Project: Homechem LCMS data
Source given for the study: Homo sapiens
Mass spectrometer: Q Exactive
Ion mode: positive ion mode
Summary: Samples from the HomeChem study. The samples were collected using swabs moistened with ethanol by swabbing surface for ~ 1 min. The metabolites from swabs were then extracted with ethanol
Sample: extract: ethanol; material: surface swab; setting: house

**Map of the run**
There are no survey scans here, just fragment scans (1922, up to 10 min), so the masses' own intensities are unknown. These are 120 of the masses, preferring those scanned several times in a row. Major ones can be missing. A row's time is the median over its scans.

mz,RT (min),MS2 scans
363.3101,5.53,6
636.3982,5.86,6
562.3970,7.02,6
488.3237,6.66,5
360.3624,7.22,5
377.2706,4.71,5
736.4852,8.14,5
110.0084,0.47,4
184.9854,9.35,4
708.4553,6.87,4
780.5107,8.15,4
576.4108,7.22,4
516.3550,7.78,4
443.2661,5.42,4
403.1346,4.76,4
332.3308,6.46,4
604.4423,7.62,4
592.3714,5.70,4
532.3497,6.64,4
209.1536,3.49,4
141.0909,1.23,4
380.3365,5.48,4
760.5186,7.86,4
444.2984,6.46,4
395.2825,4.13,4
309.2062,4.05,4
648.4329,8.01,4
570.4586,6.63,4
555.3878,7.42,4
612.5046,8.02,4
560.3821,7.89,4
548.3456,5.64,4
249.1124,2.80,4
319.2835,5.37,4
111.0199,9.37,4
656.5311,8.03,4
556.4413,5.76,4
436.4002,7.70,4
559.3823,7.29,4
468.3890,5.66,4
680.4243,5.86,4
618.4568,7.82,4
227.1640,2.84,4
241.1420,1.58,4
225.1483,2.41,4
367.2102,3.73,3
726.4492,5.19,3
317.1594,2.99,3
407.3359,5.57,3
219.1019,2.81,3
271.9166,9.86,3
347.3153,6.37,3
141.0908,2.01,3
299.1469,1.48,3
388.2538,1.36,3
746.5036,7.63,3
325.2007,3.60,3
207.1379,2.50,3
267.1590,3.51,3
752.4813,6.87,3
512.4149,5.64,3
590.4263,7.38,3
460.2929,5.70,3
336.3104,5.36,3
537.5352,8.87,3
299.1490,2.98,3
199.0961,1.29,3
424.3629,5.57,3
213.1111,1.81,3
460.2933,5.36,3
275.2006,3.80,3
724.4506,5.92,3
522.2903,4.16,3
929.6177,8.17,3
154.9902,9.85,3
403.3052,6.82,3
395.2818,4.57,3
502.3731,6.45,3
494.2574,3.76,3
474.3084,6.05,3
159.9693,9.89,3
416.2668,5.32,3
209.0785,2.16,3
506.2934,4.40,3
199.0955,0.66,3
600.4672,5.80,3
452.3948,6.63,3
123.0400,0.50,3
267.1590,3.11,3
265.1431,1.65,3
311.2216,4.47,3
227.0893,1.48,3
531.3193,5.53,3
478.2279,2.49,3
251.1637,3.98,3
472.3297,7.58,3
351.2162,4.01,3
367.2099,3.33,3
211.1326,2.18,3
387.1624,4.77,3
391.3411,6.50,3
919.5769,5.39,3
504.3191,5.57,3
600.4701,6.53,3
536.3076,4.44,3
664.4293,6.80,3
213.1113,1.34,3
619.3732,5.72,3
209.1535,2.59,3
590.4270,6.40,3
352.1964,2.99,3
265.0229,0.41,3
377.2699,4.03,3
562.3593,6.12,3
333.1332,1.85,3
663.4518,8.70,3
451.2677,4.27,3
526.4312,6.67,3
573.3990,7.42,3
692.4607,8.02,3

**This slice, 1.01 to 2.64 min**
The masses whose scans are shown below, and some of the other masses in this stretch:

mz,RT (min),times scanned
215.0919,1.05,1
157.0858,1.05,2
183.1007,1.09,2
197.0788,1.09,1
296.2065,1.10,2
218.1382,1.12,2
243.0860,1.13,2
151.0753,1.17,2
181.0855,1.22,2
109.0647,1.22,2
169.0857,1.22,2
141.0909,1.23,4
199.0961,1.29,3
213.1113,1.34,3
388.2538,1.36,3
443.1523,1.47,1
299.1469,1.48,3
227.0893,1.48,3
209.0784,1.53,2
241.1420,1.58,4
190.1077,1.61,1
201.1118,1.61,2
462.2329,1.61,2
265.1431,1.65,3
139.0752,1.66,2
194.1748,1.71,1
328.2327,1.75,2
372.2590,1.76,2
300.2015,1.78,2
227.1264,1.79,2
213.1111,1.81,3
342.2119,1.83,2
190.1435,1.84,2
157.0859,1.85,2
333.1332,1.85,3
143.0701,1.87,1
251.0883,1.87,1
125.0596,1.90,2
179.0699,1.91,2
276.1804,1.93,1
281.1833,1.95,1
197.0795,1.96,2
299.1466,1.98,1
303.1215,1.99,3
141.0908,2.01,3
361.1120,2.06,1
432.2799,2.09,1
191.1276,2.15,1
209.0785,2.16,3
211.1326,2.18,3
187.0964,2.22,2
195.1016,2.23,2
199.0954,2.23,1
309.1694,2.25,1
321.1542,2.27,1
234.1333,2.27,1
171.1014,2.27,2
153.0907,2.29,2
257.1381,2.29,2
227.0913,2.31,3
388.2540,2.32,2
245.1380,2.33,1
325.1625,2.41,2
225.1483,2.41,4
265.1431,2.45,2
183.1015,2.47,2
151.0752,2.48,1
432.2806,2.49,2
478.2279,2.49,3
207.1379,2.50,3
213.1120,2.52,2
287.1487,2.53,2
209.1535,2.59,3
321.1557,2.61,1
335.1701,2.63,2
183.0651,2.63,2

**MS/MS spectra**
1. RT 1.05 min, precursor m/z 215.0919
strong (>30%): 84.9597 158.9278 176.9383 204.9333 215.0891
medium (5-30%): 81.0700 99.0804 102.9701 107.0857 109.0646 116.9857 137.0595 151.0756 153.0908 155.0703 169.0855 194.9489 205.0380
Losses from the precursor: C2H4O2 to 155.0703. Small ions: 155.0703 C8H11O3+, 151.0756 C9H11O2+, 109.0646 C7H9O+, 107.0857 C8H11+, 99.0804 C6H11O+, 81.0700 C6H9+. No confident formula. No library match.

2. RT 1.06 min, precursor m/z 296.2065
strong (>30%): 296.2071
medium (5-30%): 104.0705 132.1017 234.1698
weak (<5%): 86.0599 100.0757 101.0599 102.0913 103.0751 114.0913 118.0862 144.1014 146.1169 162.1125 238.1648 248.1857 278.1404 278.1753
Ion formula probably C13H30NO6+. (p = 0.82).
Fragment ions:
- 86.0599 C4H8NO+
- 100.0757 C5H10NO+
- 101.0599 C5H9O2+
- 102.0913 C5H12NO+
- 103.0751 C5H11O2+
- 104.0705 C4H10NO2+
- 114.0913 C6H12NO+
- 118.0862 C5H12NO2+
- 132.1017 C6H14NO2+
- 144.1014 C7H14NO2+
- 146.1169 C7H16NO2+
- 162.1125 C7H16NO3+
- 234.1698 C11H24NO4+ loss of C2H6O2
- 238.1648 C10H24NO5+ loss of C3H6O
- 248.1857 C12H26NO4+ loss of CH4O2
- 296.2071 precursor

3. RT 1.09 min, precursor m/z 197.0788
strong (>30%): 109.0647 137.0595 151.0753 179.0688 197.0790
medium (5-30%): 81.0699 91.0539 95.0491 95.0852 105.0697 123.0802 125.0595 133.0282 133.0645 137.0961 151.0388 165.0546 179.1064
C8H14NaO4+; most likely C8H14O4 as [M+Na]+. No structure assigned. This scan alone may not settle the call. (p = 0.71).
Fragment ions:
- 81.0699 C6H9+
- 91.0539 C7H7+
- 95.0491 C6H7O+
- 95.0852 C7H11+
- 105.0697 C8H9+
- 109.0647 C7H9O+
- 123.0802 C8H11O+
- 125.0595 C7H9O2+
- 137.0595 C8H9O2+
- 197.0790 precursor

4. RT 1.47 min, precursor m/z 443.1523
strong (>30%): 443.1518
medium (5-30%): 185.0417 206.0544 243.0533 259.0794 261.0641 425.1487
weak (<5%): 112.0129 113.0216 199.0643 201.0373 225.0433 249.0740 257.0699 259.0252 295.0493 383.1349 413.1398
Ion formula probably C18H28NaO11+. (p = 0.68).
Fragment ions:
- 113.0216 C3H6NaO3+
- 185.0417 C6H10NaO5+
- 201.0373 C6H10NaO6+
- 206.0544 C9H11NaO4+•
- 249.0740 C11H14NaO5+
- 259.0794 C9H16NaO7+
- 383.1349 C18H23O9+
- 413.1398 C17H26NaO10+ loss of CH2O
- 443.1518 precursor

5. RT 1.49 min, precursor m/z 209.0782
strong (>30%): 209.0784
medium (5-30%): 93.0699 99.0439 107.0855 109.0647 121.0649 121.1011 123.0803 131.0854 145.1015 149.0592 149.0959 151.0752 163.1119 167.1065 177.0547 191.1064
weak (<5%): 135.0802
Small ions: 123.0803 C8H11O+, 109.0647 C7H9O+, 107.0855 C8H11+, 99.0439 C5H7O2+, 93.0699 C7H9+. No confident formula. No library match.

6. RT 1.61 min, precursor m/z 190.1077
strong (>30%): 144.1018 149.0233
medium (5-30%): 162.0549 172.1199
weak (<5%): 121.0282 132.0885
Ion formula C8H16NO4+; adduct and structure open. Some main peaks are unassigned, so the spectrum may be mixed.

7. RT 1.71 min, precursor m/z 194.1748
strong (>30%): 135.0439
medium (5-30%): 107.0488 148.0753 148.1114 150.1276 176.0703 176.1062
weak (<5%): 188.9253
No confident formula. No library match.

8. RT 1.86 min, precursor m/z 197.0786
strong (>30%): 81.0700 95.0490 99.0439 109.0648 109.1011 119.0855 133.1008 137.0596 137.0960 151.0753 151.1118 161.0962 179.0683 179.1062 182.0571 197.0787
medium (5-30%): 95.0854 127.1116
Ion formula probably C8H14NaO4+. Another ion of the same compound would help confirm this.

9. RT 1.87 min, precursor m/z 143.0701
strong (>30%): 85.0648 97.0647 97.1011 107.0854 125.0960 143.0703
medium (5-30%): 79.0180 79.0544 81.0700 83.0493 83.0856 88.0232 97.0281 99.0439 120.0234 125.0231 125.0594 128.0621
Ion formula C7H11O3+; adduct and structure open. (p = 0.99).
Fragment ions:
- 79.0180 C5H3O+
- 79.0544 C6H7+ loss of CH2O2 + H2O
- 81.0700 C6H9+ loss of CH2O3
- 83.0493 C5H7O+ loss of C2H4O2
- 85.0648 C5H9O+ loss of C2H2O2
- 97.0281 C5H5O2+ loss of C2H6O
- 97.0647 C6H9O+ loss of CH2O2
- 99.0439 C5H7O2+ loss of C2H4O
- 125.0594 C7H9O2+ loss of H2O
- 143.0703 precursor

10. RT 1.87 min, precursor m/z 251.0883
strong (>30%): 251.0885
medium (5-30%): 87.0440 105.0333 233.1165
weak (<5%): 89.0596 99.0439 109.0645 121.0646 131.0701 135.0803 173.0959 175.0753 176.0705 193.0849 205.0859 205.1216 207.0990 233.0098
Ion formula probably C11H16NaO5+. Another ion of the same compound would help confirm this. (p = 0.89).
Fragment ions:
- 87.0440 C4H7O2+
- 89.0596 C4H9O2+
- 99.0439 C5H7O2+
- 105.0333 C7H5O+
- 109.0645 C7H9O+
- 121.0646 C8H9O+
- 131.0701 C6H11O3+
- 135.0803 C9H11O+
- 175.0753 C11H11O2+
- 193.0849 C11H13O3+
- 207.0990 C10H16NaO3+ loss of CO2
- 251.0885 precursor

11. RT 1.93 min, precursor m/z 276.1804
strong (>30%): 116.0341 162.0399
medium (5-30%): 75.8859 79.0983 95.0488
Ion formula probably C13H26NO5+. (p = 0.89).
Candidates for C13H25NO5 [M+H]+, with the chance of each:
- 26% CCCCOC(=O)CCNC(=O)C(O)C(C)(C)CO
- 7% CC(C)COC(=O)CCNC(=O)C(O)C(C)(C)CO
- 3% hexyl 3-(2-methoxyethoxycarbonylamino)propanoate, CCCCCCOC(=O)CCNC(=O)OCCOC
- 64% something else
Fragment ions:
- 95.0488 C6H7O+
- 116.0341 C4H6NO3+
- 162.0399 C5H8NO5+

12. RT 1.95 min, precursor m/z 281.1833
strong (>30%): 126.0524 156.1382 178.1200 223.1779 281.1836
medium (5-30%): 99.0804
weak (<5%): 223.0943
C13H26N2NaO3+; most likely C13H26N2O3 as [M+Na]+. No structure assigned. (p = 0.79). Class: Carboxylic acids and derivatives.
Candidates for C13H26N2O3 [M+Na]+, with the chance of each:
- 45% 2-[3-(hexanoylamino)propyl-dimethylazaniumyl]acetate, CCCCCC(=O)NCCC[N+](C)(C)CC(=O)[O-]
- 55% something else
Fragment ions:
- 99.0804 C6H11O+
- 126.0524 C4H9NNaO2+
- 156.1382 C9H18NO+
- 178.1200 C9H17NNaO+
- 223.1779 C11H24N2NaO+ loss of C2H2O2
- 281.1836 precursor

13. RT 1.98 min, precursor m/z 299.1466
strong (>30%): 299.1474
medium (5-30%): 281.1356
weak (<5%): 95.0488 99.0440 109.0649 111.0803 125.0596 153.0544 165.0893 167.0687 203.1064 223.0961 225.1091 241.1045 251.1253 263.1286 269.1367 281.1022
C13H24NaO6+; most likely C13H24O6 as [M+Na]+. No structure assigned. (p = 0.90).
Fragment ions:
- 95.0488 C6H7O+
- 99.0440 C5H7O2+
- 109.0649 C7H9O+
- 111.0803 C7H11O+
- 125.0596 C7H9O2+
- 153.0544 C8H9O3+
- 165.0893 C8H14NaO2+
- 167.0687 C7H12NaO3+
- 203.1064 C13H15O2+
- 225.1091 C10H18NaO4+ loss of C3H6O2
- 241.1045 C10H18NaO5+ loss of C3H6O
- 251.1253 C12H20NaO4+ loss of CH4O2
- 269.1367 C12H22NaO5+ loss of CH2O
- 281.1356 C13H22NaO5+ loss of H2O
- 299.1474 precursor

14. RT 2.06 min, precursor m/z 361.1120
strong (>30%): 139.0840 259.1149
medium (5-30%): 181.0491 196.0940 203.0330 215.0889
Ion formula probably C15H21O10+. This scan alone may not settle the call. Some main peaks are unassigned, so the spectrum may be mixed.

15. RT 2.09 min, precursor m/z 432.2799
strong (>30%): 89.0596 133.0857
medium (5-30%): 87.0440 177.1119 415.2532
[M+NH4]+ of C18H38O10, probably Nonaethylene glycol, OCCOCCOCCOCCOCCOCCOCCOCCOCCO. (p = 0.88). Class: Organooxygen compounds.
Candidates for C18H38O10 [M+NH4]+, with the chance of each:
- 88% Nonaethylene glycol, OCCOCCOCCOCCOCCOCCOCCOCCOCCO
- 12% something else
Fragment ions:
- 87.0440 C4H7O2+
- 89.0596 C4H9O2+ (*CCOCCO)
- 133.0857 C6H13O3+ (*CCOCCOCCO)
- 177.1119 C8H17O4+ (*CCOCCOCCOCCO)
- 415.2532 C18H39O10+ loss of NH3

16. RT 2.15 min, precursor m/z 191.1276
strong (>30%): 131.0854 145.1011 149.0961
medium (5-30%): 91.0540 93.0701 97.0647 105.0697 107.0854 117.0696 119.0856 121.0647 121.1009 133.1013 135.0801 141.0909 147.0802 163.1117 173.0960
Ion formula C9H19O4+; adduct and structure open. Another ion of the same compound would help confirm this.

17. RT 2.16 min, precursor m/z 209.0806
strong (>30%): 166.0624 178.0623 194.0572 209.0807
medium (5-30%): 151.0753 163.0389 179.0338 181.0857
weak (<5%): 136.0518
Ion formula C11H13O4+; adduct and structure open. (p = 0.99).
Fragment ions:
- 151.0753 C9H11O2+ loss of C2H2O2
- 163.0389 C9H7O3+ loss of C2H6O
- 166.0624 C9H10O3+•
- 178.0623 C10H10O3+•
- 179.0338 C9H7O4+ loss of C2H6
- 181.0857 C10H13O3+ loss of CO
- 194.0572 C10H10O4+•
- 209.0807 precursor

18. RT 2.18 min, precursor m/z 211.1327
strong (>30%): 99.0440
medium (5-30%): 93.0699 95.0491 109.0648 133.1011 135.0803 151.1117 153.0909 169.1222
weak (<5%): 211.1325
Ion formula C12H19O3+; adduct and structure open. (p = 1.00).
Fragment ions:
- 93.0699 C7H9+
- 95.0491 C6H7O+
- 99.0440 C5H7O2+
- 109.0648 C7H9O+
- 133.1011 C10H13+ loss of C2H6O3
- 135.0803 C9H11O+ loss of C3H8O2
- 151.1117 C10H15O+ loss of C2H4O2
- 153.0909 C9H13O2+ loss of C3H6O
- 169.1222 C10H17O2+ loss of C2H2O
- 211.1325 precursor

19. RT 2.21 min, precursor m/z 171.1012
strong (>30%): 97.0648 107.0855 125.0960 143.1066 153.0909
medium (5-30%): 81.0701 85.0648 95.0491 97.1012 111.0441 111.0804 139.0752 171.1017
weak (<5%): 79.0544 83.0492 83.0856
Ion formula C9H15O3+; adduct and structure open. (p = 1.00).
Fragment ions:
- 79.0544 C6H7+ loss of C3H8O3
- 81.0701 C6H9+ loss of C3H6O3
- 83.0492 C5H7O+ loss of C4H8O2
- 83.0856 C6H11+ loss of C3H4O3
- 85.0648 C5H9O+ loss of C4H6O2
- 95.0491 C6H7O+ loss of C3H8O2
- 97.0648 C6H9O+ loss of C3H6O2
- 97.1012 C7H13+ loss of C2H2O3
- 107.0855 C8H11+ loss of CH2O2 + H2O
- 111.0441 C6H7O2+ loss of C3H8O
- 111.0804 C7H11O+ loss of C2H4O2
- 125.0960 C8H13O+ loss of CH2O2
- 139.0752 C8H11O2+ loss of CH4O
- 143.1066 C8H15O2+ loss of CO
- 153.0909 C9H13O2+ loss of H2O
- 171.1017 precursor

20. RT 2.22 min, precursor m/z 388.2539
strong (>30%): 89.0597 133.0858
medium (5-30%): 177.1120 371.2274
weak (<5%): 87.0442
Octaethylene glycol, OCCOCCOCCOCCOCCOCCOCCOCCO; C16H34O9, [M+NH4]+. No standard was run. (p = 0.91). Class: Organooxygen compounds.
Candidates for C16H34O9 [M+NH4]+, with the chance of each:
- 91% Octaethylene glycol, OCCOCCOCCOCCOCCOCCOCCOCCO
- 9% something else
Fragment ions:
- 87.0442 C4H7O2+
- 89.0597 C4H9O2+ (*CCOCCO)
- 133.0858 C6H13O3+ (*CCOCCOCCO)
- 177.1120 C8H17O4+ (*CCOCCOCCOCCO)
- 371.2274 C16H35O9+ loss of NH3

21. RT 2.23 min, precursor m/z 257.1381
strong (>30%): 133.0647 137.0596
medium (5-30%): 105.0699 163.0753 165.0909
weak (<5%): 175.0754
Ion formula C13H21O5+; adduct and structure open. (p = 1.00). Class: Phenol ethers.
Fragment ions:
- 105.0699 C8H9+
- 133.0647 C9H9O+
- 137.0596 C8H9O2+
- 163.0753 C10H11O2+
- 165.0909 C10H13O2+ loss of C3H8O3
- 175.0754 C11H11O2+

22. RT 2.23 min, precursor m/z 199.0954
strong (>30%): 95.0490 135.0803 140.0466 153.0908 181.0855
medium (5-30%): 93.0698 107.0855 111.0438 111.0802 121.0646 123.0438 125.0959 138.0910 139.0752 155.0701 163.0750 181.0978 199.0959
C10H15O4+; most likely C10H14O4 as [M+H]+. No structure assigned. This scan alone may not settle the call. (p = 0.71).
Fragment ions:
- 93.0698 C7H9+
- 95.0490 C6H7O+
- 107.0855 C8H11+ loss of C2H4O4
- 111.0438 C6H7O2+ loss of C4H8O2
- 111.0802 C7H11O+ loss of C3H4O3
- 121.0646 C8H9O+ loss of C2H6O3
- 123.0438 C7H7O2+ loss of C3H8O2
- 125.0959 C8H13O+ loss of C2H2O3
- 135.0803 C9H11O+ loss of CH2O2 + H2O
- 139.0752 C8H11O2+ loss of C2H4O2
- 140.0466 C7H8O3+•
- 153.0908 C9H13O2+ loss of CH2O2
- 155.0701 C8H11O3+ loss of C2H4O
- 163.0750 C10H11O2+ loss of 2 H2O
- 181.0855 C10H13O3+ loss of H2O
- 199.0959 precursor

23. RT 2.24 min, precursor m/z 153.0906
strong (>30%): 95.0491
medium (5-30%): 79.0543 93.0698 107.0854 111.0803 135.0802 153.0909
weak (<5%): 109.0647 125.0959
Ion formula C9H13O2+; adduct and structure open. (p = 1.00).
Fragment ions:
- 79.0543 C6H7+ loss of C3H6O2
- 93.0698 C7H9+ loss of C2H4O2
- 95.0491 C6H7O+ loss of C3H6O
- 107.0854 C8H11+ loss of CH2O2
- 109.0647 C7H9O+ loss of C2H4O
- 111.0803 C7H11O+ loss of C2H2O
- 125.0959 C8H13O+ loss of CO
- 135.0802 C9H11O+ loss of H2O
- 153.0909 precursor

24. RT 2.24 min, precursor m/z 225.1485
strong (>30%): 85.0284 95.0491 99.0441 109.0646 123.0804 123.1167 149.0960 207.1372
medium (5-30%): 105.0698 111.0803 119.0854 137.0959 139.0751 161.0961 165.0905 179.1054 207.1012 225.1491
Ion formula C13H21O3+; adduct and structure open. (p = 1.00).
Fragment ions:
- 85.0284 C4H5O2+
- 95.0491 C6H7O+
- 99.0441 C5H7O2+
- 105.0698 C8H9+
- 109.0646 C7H9O+
- 111.0803 C7H11O+
- 119.0854 C9H11+
- 123.0804 C8H11O+
- 123.1167 C9H15+
- 137.0959 C9H13O+ loss of C4H8O2
- 139.0751 C8H11O2+ loss of C5H10O
- 149.0960 C10H13O+ loss of C3H8O2
- 161.0961 C11H13O+
- 165.0905 C10H13O2+ loss of C3H8O
- 207.1372 C13H19O2+ loss of H2O
- 225.1491 precursor

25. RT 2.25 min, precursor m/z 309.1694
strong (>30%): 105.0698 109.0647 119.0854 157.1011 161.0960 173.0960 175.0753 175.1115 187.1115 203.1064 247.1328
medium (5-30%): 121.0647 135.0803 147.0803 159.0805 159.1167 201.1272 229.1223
C17H25O5+; most likely C17H24O5 as [M+H]+. No structure assigned. (p = 0.77).
Fragment ions:
- 105.0698 C8H9+
- 109.0647 C7H9O+
- 119.0854 C9H11+
- 121.0647 C8H9O+
- 135.0803 C9H11O+
- 147.0803 C10H11O+
- 157.1011 C12H13+
- 159.0805 C11H11O+
- 159.1167 C12H15+
- 161.0960 C11H13O+
- 173.0960 C12H13O+
- 175.0753 C11H11O2+
- 175.1115 C12H15O+
- 187.1115 C13H15O+
- 201.1272 C14H17O+
- 203.1064 C13H15O2+
- 229.1223 C15H17O2+
- 247.1328 C15H19O3+ loss of C2H6O2

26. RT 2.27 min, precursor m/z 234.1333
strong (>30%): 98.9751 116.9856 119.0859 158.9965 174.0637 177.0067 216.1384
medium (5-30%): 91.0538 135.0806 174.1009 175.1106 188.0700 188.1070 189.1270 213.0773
Ion formula probably C10H20NO5+. This scan alone may not settle the call.

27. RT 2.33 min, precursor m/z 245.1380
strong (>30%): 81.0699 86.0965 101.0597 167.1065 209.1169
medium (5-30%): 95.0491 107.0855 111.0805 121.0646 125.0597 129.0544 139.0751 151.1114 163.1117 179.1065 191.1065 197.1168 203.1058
Losses from the precursor: 2 H2O to 209.1169, 3 H2O to 191.1065. Small ions: 129.0544 C6H9O3+, 125.0597 C7H9O2+, 111.0805 C7H11O+, 107.0855 C8H11+, 101.0597 C5H9O2+, 95.0491 C6H7O+, 86.0965 C5H12N+, 81.0699 C6H9+. No confident formula. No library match.

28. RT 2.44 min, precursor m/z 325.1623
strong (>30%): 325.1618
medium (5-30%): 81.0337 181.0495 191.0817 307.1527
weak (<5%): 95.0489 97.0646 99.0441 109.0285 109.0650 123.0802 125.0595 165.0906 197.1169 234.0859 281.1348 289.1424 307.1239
C15H26NaO6+; most likely C15H26O6 as [M+Na]+. No structure assigned. (p = 0.91).
Fragment ions:
- 81.0337 C5H5O+
- 95.0489 C6H7O+
- 97.0646 C6H9O+
- 99.0441 C5H7O2+
- 109.0285 C6H5O2+
- 109.0650 C7H9O+
- 123.0802 C8H11O+
- 125.0595 C7H9O2+
- 165.0906 C10H13O2+
- 197.1169 C11H17O3+
- 281.1348 C13H22NaO5+ loss of C2H4O
- 307.1527 C15H24NaO5+ loss of H2O
- 325.1618 precursor

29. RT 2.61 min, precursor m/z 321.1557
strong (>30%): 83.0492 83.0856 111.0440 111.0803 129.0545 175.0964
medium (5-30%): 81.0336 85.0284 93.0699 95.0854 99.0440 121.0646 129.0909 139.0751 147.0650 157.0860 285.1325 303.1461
C14H25O8+; most likely C14H24O8 as [M+H]+. No structure assigned. (p = 0.86). Class: Hydroxy acids and derivatives.
Fragment ions:
- 81.0336 C5H5O+
- 83.0492 C5H7O+
- 83.0856 C6H11+
- 85.0284 C4H5O2+
- 93.0699 C7H9+
- 95.0854 C7H11+
- 99.0440 C5H7O2+
- 111.0440 C6H7O2+
- 111.0803 C7H11O+
- 121.0646 C8H9O+
- 129.0545 C6H9O3+
- 129.0909 C7H13O2+
- 139.0751 C8H11O2+
- 147.0650 C6H11O4+
- 157.0860 C8H13O3+
- 175.0964 C8H15O4+
- 285.1325 C14H21O6+ loss of 2 H2O

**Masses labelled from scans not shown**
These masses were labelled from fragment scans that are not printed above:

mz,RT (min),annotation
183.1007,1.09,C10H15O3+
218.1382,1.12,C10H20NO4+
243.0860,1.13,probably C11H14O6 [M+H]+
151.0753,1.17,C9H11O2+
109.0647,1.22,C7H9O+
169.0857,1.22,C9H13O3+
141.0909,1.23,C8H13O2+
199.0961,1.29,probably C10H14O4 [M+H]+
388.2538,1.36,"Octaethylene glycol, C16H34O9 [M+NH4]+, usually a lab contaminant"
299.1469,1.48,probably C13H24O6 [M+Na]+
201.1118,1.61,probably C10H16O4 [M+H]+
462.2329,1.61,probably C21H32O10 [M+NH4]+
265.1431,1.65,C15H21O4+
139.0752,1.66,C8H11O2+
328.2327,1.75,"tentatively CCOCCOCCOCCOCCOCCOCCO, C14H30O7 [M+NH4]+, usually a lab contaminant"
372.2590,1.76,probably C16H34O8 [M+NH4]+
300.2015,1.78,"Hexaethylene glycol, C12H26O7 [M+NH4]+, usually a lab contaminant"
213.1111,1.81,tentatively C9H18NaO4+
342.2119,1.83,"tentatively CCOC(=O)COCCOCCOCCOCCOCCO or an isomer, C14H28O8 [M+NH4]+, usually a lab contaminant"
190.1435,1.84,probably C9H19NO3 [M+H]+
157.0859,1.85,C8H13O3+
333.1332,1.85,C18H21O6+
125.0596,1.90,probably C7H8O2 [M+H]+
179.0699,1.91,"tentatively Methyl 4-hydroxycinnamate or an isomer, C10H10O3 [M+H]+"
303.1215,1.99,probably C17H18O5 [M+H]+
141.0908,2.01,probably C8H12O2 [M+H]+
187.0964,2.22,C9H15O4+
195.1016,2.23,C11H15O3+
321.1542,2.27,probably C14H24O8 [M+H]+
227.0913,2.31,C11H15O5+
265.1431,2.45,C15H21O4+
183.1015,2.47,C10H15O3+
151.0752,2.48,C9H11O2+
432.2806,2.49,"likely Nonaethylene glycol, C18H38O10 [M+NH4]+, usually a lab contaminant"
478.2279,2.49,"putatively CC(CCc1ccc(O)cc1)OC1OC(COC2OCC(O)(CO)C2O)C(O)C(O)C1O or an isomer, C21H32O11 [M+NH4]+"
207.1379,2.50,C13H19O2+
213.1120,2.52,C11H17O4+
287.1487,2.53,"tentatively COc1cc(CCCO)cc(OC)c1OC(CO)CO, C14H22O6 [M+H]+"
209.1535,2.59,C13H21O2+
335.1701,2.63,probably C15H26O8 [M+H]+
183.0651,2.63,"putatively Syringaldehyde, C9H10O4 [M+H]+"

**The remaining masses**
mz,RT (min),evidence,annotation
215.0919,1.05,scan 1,no label
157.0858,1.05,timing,probably [M+H-H2O]+ of the molecule that gives 197.0788 (C8H14O4)
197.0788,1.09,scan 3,probably C8H14O4 [M+Na]+
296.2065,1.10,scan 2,tentatively C13H30NO6+
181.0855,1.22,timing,probably [M+H-H2O]+ of the molecule that gives 199.0961 (C10H14O4)
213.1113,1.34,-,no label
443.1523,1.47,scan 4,tentatively C18H28NaO11+
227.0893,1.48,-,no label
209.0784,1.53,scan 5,no label
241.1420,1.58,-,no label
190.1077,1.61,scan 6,probably C8H16NO4+ (the spectrum may be mixed)
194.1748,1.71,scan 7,no label
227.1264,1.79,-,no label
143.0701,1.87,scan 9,C7H11O3+
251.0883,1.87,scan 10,tentatively C11H16NaO5+
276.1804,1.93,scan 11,tentatively C13H26NO5+
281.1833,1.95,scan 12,probably C13H26N2O3 [M+Na]+
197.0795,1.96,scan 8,tentatively C8H14NaO4+
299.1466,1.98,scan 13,probably C13H24O6 [M+Na]+
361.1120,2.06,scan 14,tentatively C15H21O10+ (the spectrum may be mixed)
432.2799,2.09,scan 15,"likely Nonaethylene glycol, C18H38O10 [M+NH4]+, usually a lab contaminant"
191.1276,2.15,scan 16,probably C9H19O4+
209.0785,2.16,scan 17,C11H13O4+
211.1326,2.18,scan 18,C12H19O3+
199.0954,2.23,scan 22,probably C10H14O4 [M+H]+
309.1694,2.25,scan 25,probably C17H24O5 [M+H]+
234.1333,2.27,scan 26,tentatively C10H20NO5+
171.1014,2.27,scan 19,C9H15O3+
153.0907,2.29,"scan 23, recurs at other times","C9H13O2+ (perhaps background, or a peak's tail)"
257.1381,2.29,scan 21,C13H21O5+
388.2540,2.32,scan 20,"Octaethylene glycol, C16H34O9 [M+NH4]+, usually a lab contaminant"
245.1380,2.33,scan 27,no label
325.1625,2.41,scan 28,probably C15H26O6 [M+Na]+
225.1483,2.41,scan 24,C13H21O3+
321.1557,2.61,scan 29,probably C14H24O8 [M+H]+

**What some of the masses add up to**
- At 1.09 min, 2 masses probably come from one molecule, C8H14O4: 197.0788 [M+Na]+ and 157.0858 [M+H-H2O]+.
- At 1.29 min, 2 masses probably come from one molecule, C10H14O4: 199.0961 [M+H]+ and 181.0855 [M+H-H2O]+.